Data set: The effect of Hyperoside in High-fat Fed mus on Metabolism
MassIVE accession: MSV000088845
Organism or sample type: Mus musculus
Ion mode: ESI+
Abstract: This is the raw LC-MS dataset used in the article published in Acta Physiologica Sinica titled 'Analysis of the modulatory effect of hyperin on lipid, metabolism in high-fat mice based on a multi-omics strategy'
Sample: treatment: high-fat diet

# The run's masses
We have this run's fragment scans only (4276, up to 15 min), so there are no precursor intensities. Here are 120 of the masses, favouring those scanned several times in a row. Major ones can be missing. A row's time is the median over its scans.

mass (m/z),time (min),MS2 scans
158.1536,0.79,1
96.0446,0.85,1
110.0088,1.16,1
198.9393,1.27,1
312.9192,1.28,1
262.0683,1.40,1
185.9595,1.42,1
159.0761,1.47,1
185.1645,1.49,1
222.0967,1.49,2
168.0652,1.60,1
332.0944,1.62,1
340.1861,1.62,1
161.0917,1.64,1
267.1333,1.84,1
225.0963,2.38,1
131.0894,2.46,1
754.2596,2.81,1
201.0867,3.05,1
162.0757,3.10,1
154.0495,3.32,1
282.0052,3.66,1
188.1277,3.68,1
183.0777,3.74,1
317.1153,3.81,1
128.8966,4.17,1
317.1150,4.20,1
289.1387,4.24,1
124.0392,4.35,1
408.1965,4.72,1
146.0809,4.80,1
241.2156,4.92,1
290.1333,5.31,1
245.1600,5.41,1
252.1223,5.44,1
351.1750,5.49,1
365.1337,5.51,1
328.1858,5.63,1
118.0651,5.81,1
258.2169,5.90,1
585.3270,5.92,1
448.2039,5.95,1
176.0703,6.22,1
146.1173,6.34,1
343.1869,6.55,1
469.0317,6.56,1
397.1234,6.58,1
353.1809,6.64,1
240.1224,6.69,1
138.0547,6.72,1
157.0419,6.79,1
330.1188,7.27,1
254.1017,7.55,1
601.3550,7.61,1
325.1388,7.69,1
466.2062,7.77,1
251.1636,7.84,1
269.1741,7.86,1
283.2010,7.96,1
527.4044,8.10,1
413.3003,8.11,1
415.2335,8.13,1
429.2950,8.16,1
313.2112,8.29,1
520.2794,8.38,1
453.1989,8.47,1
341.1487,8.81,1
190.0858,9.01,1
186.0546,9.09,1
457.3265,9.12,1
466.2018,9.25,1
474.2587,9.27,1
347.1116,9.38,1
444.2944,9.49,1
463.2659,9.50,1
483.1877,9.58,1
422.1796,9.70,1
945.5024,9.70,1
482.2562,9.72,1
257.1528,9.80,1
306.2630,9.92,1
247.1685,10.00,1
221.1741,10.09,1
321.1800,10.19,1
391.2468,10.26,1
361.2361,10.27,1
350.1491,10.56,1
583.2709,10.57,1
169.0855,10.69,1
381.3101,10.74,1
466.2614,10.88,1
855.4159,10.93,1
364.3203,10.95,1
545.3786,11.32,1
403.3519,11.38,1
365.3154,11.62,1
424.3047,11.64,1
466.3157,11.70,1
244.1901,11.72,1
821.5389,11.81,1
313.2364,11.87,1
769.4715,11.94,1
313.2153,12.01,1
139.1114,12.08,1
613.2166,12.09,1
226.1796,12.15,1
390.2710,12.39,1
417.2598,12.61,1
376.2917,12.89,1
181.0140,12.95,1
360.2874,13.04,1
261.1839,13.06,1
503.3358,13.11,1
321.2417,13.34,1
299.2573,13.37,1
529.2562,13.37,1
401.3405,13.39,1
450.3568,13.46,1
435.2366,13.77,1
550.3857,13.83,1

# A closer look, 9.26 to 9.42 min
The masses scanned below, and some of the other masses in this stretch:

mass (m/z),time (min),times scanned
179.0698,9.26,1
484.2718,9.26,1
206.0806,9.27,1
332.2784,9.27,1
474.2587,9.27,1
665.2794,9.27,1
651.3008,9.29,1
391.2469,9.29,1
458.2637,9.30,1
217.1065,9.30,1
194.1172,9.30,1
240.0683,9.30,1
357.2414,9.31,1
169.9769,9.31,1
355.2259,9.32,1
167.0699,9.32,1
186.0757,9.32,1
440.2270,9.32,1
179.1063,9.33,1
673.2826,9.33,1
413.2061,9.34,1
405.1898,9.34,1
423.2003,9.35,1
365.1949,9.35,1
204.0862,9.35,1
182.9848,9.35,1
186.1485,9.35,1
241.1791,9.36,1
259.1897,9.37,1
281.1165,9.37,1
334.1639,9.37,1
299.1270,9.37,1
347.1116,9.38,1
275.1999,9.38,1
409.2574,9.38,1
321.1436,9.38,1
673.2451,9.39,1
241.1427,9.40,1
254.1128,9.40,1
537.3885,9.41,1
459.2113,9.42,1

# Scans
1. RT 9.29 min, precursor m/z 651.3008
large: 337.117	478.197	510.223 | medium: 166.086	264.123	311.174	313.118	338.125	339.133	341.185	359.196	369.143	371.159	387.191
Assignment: Unknown.

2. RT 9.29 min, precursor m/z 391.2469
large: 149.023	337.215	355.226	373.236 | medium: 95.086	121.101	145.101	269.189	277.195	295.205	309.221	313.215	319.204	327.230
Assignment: The ion is C23H35O5+. Confidence 0.99.
Assigned peaks:
  95.086 C7H11+
  121.101 C9H13+
  145.101 C11H13+
  149.023 C8H5O3+
  269.189 C19H25O+
  277.195 C21H25+
  295.205 C21H27O+
  309.221 C22H29O+
  337.215 C23H29O2+
  355.226 C23H31O3+

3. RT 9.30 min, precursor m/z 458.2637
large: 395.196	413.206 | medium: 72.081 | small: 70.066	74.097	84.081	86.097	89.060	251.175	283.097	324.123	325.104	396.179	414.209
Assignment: Losses from the precursor: C2H7N to 413.206. Tentative formulas, best first: C25H36N3O5+ 0.60. If right, neutral C25H35N3O5, [M+H]+. Under C25H36N3O5+: peaks explained: 413.206 C23H29N2O5+, 395.196 C23H27N2O4+, 72.081 C4H10N+.

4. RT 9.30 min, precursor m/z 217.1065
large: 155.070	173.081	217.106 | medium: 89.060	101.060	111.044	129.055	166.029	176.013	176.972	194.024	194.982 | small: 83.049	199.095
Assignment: Ion formula probably C9H14N4NaO+.

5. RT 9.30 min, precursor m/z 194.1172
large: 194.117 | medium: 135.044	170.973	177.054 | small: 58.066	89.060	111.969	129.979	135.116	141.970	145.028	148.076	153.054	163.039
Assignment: Ion formula probably C11H16NO2+. This spectrum alone may not be enough to confirm it.

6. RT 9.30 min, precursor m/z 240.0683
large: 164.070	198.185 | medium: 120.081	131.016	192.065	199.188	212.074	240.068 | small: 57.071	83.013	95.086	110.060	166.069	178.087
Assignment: Ion formula probably C11H14NO3S+. Confidence 0.58.
Candidates for C11H13NO3S [M+H]+, with the chance of each:
  0.10 CSCCC1C(=O)OCc2ccc(C=O)n21
  0.90 none of these
Assigned peaks:
  57.071 C4H9+
  83.013 C4H3O2+
  95.086 C7H11+
  110.060 C6H8NO+
  120.081 C8H10N+
  131.016 C5H7O2S+
  164.070 C9H10NO2+
  166.069 C9H12NS+
  178.087 C10H12NO2+
  192.065 C10H10NO3+
  212.074 C10H14NO2S+
  240.068 C11H14NO3S+ (precursor)

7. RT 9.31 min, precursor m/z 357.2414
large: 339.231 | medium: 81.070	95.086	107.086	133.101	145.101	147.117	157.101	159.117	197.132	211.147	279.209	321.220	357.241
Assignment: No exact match. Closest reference: 9-acetyl-17-hydroxy-10,14-dimethyl-20-oxahexacyclo[11.9.0.0<2,10>.0<4,9>.0<14, 19>.0<19,21>]docosane, CC(=O)C12CCCCC1CC1C3CC4OC45CC(O)CCC5(C)C3CCC12C ([M+H]+ 387.2894), shifted by -30.0470 (-C2H6). 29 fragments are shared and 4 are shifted. Likely C23H32O3, observed as [M+H]+. The link is tentative.
Assigned peaks:
  81.070 C6H9+
  95.086 C7H11+
  107.086 C8H11+
  133.101 C10H13+
  145.101 C11H13+
  147.117 C11H15+
  157.101 C12H13+
  159.117 C12H15+
  197.132 C15H17+
  211.147 C16H19+
  339.231 C23H31O2+
  357.241 C23H33O3+ (precursor)

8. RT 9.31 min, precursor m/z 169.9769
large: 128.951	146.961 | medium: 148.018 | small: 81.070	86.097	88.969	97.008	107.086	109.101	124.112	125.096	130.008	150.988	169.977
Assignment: Likely inorganic or metal-containing ion. Confidence 0.80.

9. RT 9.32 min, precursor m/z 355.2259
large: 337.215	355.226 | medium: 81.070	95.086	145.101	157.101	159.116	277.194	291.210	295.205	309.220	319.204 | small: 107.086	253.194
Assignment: The ion is C23H31O3+. Confidence 1.00.
Assigned peaks:
  81.070 C6H9+
  95.086 C7H11+
  107.086 C8H11+
  145.101 C11H13+
  157.101 C12H13+
  159.116 C12H15+
  253.194 C19H25+
  277.194 C21H25+
  291.210 C22H27+
  295.205 C21H27O+
  309.220 C22H29O+
  337.215 C23H29O2+
  355.226 C23H31O3+ (precursor)

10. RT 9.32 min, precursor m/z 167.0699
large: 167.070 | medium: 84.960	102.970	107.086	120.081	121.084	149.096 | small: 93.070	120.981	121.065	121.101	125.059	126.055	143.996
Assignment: Losses from the precursor: C2H2O to 125.059, C2H2O3 to 93.070. Small ions: 126.055 C6H8NO2+, 125.059 C7H9O2+, 121.065 C8H9O+, 107.086 C8H11+, 93.070 C7H9+.

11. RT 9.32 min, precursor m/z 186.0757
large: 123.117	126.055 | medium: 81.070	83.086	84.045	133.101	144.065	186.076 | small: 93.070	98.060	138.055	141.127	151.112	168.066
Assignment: C8H12NO4+; most likely C8H11NO4 as [M+H]+. No structure assigned. Confidence 0.79.
Assigned peaks:
  81.070 C6H9+
  83.086 C6H11+
  84.045 C4H6NO+
  93.070 C7H9+
  98.060 C5H8NO+
  126.055 C6H8NO2+
  138.055 C7H8NO2+
  144.065 C6H10NO3+
  168.066 C8H10NO3+
  186.076 C8H12NO4+ (precursor)

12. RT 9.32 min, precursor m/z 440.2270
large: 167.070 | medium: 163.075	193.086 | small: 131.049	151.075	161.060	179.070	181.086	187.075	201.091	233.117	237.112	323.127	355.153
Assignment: [M+NH4]+ of C22H30O8; best candidate, uncertain: 5,5'-Dimethoxysecoisolariciresinol, COc1cc(CC(CO)C(CO)Cc2cc(OC)c(O)c(OC)c2)cc(OC)c1O. Confidence 0.54. Class: Dibenzylbutane lignans.
Candidates for C22H30O8 [M+NH4]+, with the chance of each:
  0.54 5,5'-Dimethoxysecoisolariciresinol, COc1cc(CC(CO)C(CO)Cc2cc(OC)c(O)c(OC)c2)cc(OC)c1O
  0.46 none of these
Assigned peaks:
  151.075 C9H11O2+
  161.060 C10H9O2+
  163.075 C10H11O2+
  167.070 C9H11O3+
  181.086 C10H13O3+
  193.086 C11H13O3+
  233.117 C14H17O3+
  355.153 C21H23O5+

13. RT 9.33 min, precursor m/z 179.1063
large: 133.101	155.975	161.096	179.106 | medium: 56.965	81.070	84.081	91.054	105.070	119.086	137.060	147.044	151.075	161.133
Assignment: Losses from the precursor: H2O to 161.096, C2H4 to 151.075, CH2O2 to 133.101, C2H4O2 to 119.086. Small ions: 137.060 C8H9O2+, 133.101 C10H13+, 119.086 C9H11+, 105.070 C8H9+, 91.054 C7H7+, 81.070 C6H9+. Commonly read as 91.054 (benzyl or tropylium), though other structures fit.

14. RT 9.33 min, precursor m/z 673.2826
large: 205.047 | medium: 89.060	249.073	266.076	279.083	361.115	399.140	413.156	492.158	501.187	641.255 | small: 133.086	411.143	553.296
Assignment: Small ions: 133.086 C6H13O3+, 89.060 C4H9O2+.

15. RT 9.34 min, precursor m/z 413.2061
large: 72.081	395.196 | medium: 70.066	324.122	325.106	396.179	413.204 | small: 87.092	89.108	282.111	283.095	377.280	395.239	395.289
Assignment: C23H29N2O5+; most likely C23H28N2O5 as [M+H]+. No structure assigned. Confidence 0.71.
Assigned peaks:
  70.066 C4H8N+
  72.081 C4H10N+
  87.092 C4H11N2+
  89.108 C4H13N2+
  324.122 C19H18NO4+
  395.196 C23H27N2O4+
  413.204 C23H29N2O5+ (precursor)

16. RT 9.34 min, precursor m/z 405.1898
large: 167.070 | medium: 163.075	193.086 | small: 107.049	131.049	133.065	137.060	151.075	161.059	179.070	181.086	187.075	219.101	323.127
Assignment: Elutes with scan 12, and together they fit one molecule, C22H30O8, as [M+NH4]+ there and [M+H-H2O]+ here. The ion is then C22H29O7+.
Assigned peaks:
  131.049 C9H7O+
  161.059 C10H9O2+
  163.075 C10H11O2+
  167.070 C9H11O3+
  181.086 C10H13O3+
  193.086 C11H13O3+

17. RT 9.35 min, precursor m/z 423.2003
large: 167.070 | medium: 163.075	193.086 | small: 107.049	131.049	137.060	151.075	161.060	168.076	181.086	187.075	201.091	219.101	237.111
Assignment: Comes out with scan 12, and together they fit one molecule, C22H30O8, as [M+NH4]+ there and [M+H]+ here. [M+H]+ of C22H30O8; best candidate, uncertain: 5,5'-Dimethoxysecoisolariciresinol, COc1cc(CC(CO)C(CO)Cc2cc(OC)c(O)c(OC)c2)cc(OC)c1O. Confidence 0.56. Class: Dibenzylbutane lignans.
Candidates for C22H30O8 [M+H]+, with the chance of each:
  0.56 5,5'-Dimethoxysecoisolariciresinol, COc1cc(CC(CO)C(CO)Cc2cc(OC)c(O)c(OC)c2)cc(OC)c1O
  0.04 COc1cc(CC(O)C(O)CC(O)CCc2cc(OC)c(O)c(OC)c2)ccc1O
  0.40 none of these
Assigned peaks:
  131.049 C9H7O+
  161.060 C10H9O2+
  163.075 C10H11O2+
  167.070 C9H11O3+
  181.086 C10H13O3+
  193.086 C11H13O3+

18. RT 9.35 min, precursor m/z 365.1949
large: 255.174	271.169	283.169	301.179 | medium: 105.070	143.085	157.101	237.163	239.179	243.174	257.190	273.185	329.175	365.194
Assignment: C20H29O6+; most likely C20H28O6 as [M+H]+. No structure assigned. Confidence 0.95.
Candidates for C20H28O6 [M+H]+, with the chance of each:
  0.14 gibberellin A44 diacid, C=C1CC23CC1(O)CCC2C1(CO)CCCC(C)(C(=O)O)C1C3C(=O)O
  0.86 none of these
Assigned peaks:
  105.070 C8H9+
  143.085 C11H11+
  157.101 C12H13+
  237.163 C18H21+
  239.179 C18H23+
  243.174 C17H23O+
  255.174 C18H23O+
  257.190 C18H25O+
  271.169 C18H23O2+
  273.185 C18H25O2+
  283.169 C19H23O2+
  301.179 C19H25O3+
  329.175 C20H25O4+
  365.194 C20H29O6+ (precursor)

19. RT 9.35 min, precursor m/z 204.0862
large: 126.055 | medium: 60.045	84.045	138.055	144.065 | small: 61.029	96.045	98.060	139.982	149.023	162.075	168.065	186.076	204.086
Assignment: [M+H-H2O]+, C8H15NO6, CC(O)=NC1C(O)OC(CO)C(O)C1O, N-acetylglucosamine [level 2]. (Organic oxygen compounds > Organooxygen compounds).
Assigned peaks:
  60.045 C2H6NO+
  61.029 C2H5O2+
  84.045 C4H6NO+
  96.045 C5H6NO+
  98.060 C5H8NO+
  126.055 C6H8NO2+
  138.055 C7H8NO2+
  144.065 C6H10NO3+
  162.075 C6H12NO4+
  168.065 C8H10NO3+
  186.076 C8H12NO4+
  204.086 C8H14NO5+ (precursor)

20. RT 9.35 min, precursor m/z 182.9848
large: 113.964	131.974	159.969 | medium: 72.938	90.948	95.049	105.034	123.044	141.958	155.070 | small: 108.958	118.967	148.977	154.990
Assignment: Reads as iron adduct ion (FeC5H7N2O2+). Confidence 0.88.

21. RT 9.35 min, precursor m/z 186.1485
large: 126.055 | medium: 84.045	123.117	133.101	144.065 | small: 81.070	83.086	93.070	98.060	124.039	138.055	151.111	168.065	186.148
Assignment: The ion is C10H20NO2+.

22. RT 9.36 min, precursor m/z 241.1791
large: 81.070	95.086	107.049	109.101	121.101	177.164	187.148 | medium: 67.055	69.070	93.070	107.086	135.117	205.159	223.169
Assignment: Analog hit: 8-hydroxy-8-(3-octyloxiran-2-yl)octanoic acid | CCCCCCCCC1OC1C(O)CCCCCCC(=O)O | [M+H-H2O]+ | delta -56.0626 | -C4H8. (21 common, 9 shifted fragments) That gives C14H25O3+. Treat the relationship as a lead only.
Assigned peaks:
  67.055 C5H7+
  69.070 C5H9+
  81.070 C6H9+
  93.070 C7H9+
  95.086 C7H11+
  107.049 C7H7O+
  107.086 C8H11+
  109.101 C8H13+
  121.101 C9H13+
  135.117 C10H15+
  177.164 C13H21+
  187.148 C14H19+
  205.159 C14H21O+
  223.169 C14H23O2+

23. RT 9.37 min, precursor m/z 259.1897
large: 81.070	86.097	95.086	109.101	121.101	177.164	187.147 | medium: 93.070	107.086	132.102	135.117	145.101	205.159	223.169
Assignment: Losses from the precursor: 2 H2O to 223.169, 3 H2O to 205.159. Small ions: 109.101 C8H13+, 95.086 C7H11+, 86.097 C5H12N+. Commonly read as 86.097 (leucine or isoleucine immonium), though other structures fit.

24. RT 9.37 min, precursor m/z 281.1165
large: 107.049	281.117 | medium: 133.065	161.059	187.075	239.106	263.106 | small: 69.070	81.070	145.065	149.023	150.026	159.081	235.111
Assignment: The ion is C18H17O3+. Confidence 1.00.
Assigned peaks:
  107.049 C7H7O+
  133.065 C9H9O+
  145.065 C10H9O+
  149.023 C8H5O3+
  161.059 C10H9O2+
  187.075 C12H11O2+
  235.111 C17H15O+
  239.106 C16H15O2+
  263.106 C18H15O2+
  281.117 C18H17O3+ (precursor)

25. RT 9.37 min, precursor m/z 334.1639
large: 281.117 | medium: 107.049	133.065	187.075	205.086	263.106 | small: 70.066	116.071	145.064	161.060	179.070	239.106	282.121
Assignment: The ion is C18H24NO5+. Confidence 1.00.
Assigned peaks:
  107.049 C7H7O+
  133.065 C9H9O+
  145.064 C10H9O+
  187.075 C12H11O2+
  205.086 C12H13O3+
  239.106 C16H15O2+
  263.106 C18H15O2+
  281.117 C18H17O3+

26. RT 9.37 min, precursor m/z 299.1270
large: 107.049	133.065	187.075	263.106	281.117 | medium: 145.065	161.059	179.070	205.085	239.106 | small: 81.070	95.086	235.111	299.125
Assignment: C18H18O4, seen as [M+H]+. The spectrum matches Enterolactone, O=C1OCC(Cc2cccc(O)c2)C1Cc1cccc(O)c1 (MSI level 2).
Assigned peaks:
  107.049 C7H7O+ (piece *Cc1cccc(O)c1)
  133.065 C9H9O+
  145.065 C10H9O+
  161.059 C10H9O2+
  179.070 C10H11O3+
  187.075 C12H11O2+
  205.085 C12H13O3+
  239.106 C16H15O2+
  263.106 C18H15O2+
  281.117 C18H17O3+
  299.125 C18H19O4+ (precursor)

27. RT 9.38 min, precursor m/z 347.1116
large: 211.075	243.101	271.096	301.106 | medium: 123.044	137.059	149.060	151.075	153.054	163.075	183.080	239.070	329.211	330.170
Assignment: Formula C18H18O7 ([M+H]+), rings plus double bonds: 10. No structure assigned.
Assigned peaks:
  123.044 C7H7O2+
  137.059 C8H9O2+
  149.060 C9H9O2+
  151.075 C9H11O2+
  153.054 C8H9O3+
  163.075 C10H11O2+
  183.080 C13H11O+
  211.075 C14H11O2+
  239.070 C15H11O3+
  243.101 C15H15O3+
  271.096 C16H15O4+
  301.106 C17H17O5+

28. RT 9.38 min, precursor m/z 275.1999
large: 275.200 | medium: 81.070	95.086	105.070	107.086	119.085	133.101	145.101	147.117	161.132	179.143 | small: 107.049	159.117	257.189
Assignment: Formula only (level 4): ion C18H27O2+; adduct uncertain.
Assigned peaks:
  81.070 C6H9+
  95.086 C7H11+
  105.070 C8H9+
  107.049 C7H7O+
  107.086 C8H11+
  119.085 C9H11+
  133.101 C10H13+
  145.101 C11H13+
  147.117 C11H15+
  159.117 C12H15+
  161.132 C12H17+
  179.143 C12H19O+
  275.200 C18H27O2+ (precursor)

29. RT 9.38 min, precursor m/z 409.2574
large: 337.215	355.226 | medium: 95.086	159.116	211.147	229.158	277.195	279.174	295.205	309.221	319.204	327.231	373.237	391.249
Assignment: Losses from the precursor: H2O to 391.249, 2 H2O to 373.237, 3 H2O to 355.226. Small ions: 159.116 C12H15+, 95.086 C7H11+.

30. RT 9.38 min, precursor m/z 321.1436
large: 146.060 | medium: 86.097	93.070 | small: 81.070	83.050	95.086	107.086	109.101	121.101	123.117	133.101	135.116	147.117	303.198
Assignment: C16H21N2O5+; most likely C16H20N2O5 as [M+H]+. No structure assigned. Confidence 0.80.
Assigned peaks:
  81.070 C6H9+
  83.050 C5H7O+
  86.097 C5H12N+
  93.070 C7H9+
  95.086 C7H11+
  107.086 C8H11+
  109.101 C8H13+
  121.101 C9H13+
  123.117 C9H15+
  133.101 C10H13+
  135.116 C10H15+
  146.060 C9H8NO+
  147.117 C11H15+

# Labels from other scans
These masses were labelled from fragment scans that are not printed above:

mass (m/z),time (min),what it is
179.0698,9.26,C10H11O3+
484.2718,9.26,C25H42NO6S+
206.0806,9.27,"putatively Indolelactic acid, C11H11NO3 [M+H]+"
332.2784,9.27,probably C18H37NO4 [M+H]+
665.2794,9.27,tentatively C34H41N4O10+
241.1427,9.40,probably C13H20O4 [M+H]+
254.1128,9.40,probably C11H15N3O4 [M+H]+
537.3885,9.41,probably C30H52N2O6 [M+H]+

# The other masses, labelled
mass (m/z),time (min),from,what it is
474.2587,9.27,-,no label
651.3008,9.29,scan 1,no label
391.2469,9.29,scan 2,C23H35O5+
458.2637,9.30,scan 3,no label
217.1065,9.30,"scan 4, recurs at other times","tentatively C9H14N4NaO+ (perhaps background, or a peak's tail)"
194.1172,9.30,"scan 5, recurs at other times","tentatively C11H16NO2+ (perhaps background, or a peak's tail)"
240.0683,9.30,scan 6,tentatively C11H14NO3S+
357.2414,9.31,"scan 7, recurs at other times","probably C23H32O3 [M+H]+ (perhaps background, or a peak's tail)"
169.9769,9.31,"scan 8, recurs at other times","probably an inorganic or metal-containing ion (perhaps background, or a peak's tail)"
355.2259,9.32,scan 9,C23H31O3+
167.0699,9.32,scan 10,no label
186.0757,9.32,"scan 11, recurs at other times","probably C8H11NO4 [M+H]+ (perhaps background, or a peak's tail)"
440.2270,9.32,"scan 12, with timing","probably [M+NH4]+ of the molecule that gives 423.2003 (tentatively 5,5'-Dimethoxysecoisolariciresinol)"
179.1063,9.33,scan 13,no label
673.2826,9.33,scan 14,no label
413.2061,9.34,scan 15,probably C23H28N2O5 [M+H]+
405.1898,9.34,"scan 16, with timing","probably [M+H-H2O]+ of the molecule that gives 423.2003 (tentatively 5,5'-Dimethoxysecoisolariciresinol)"
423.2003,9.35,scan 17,"tentatively 5,5'-Dimethoxysecoisolariciresinol, C22H30O8 [M+H]+"
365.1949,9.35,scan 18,probably C20H28O6 [M+H]+
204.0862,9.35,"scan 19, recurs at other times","putatively N-acetylglucosamine, C8H15NO6 [M+H-H2O]+ (perhaps background, or a peak's tail)"
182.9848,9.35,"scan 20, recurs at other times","probably an iron adduct ion (perhaps background, or a peak's tail)"
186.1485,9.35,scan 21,probably C10H20NO2+
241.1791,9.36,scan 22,C14H25O3+
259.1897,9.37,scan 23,no label
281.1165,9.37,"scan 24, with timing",probably [M+H-H2O]+ of the molecule that gives 299.1270 (putatively Enterolactone)
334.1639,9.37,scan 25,C18H24NO5+
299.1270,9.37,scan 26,"putatively Enterolactone, C18H18O4 [M+H]+"
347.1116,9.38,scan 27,probably C18H18O7 [M+H]+
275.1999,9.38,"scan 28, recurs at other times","C18H27O2+ (perhaps background, or a peak's tail)"
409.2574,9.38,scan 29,no label
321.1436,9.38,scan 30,probably C16H20N2O5 [M+H]+
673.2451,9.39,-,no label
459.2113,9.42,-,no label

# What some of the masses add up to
- At 9.35 min, 3 masses probably come from one molecule, tentatively 5,5'-Dimethoxysecoisolariciresinol (C22H30O8): 423.2003 [M+H]+, 440.2270 [M+NH4]+ and 405.1898 [M+H-H2O]+.
- At 9.37 min, 2 masses probably come from one molecule, putatively Enterolactone (C18H18O4): 299.1270 [M+H]+ and 281.1165 [M+H-H2O]+.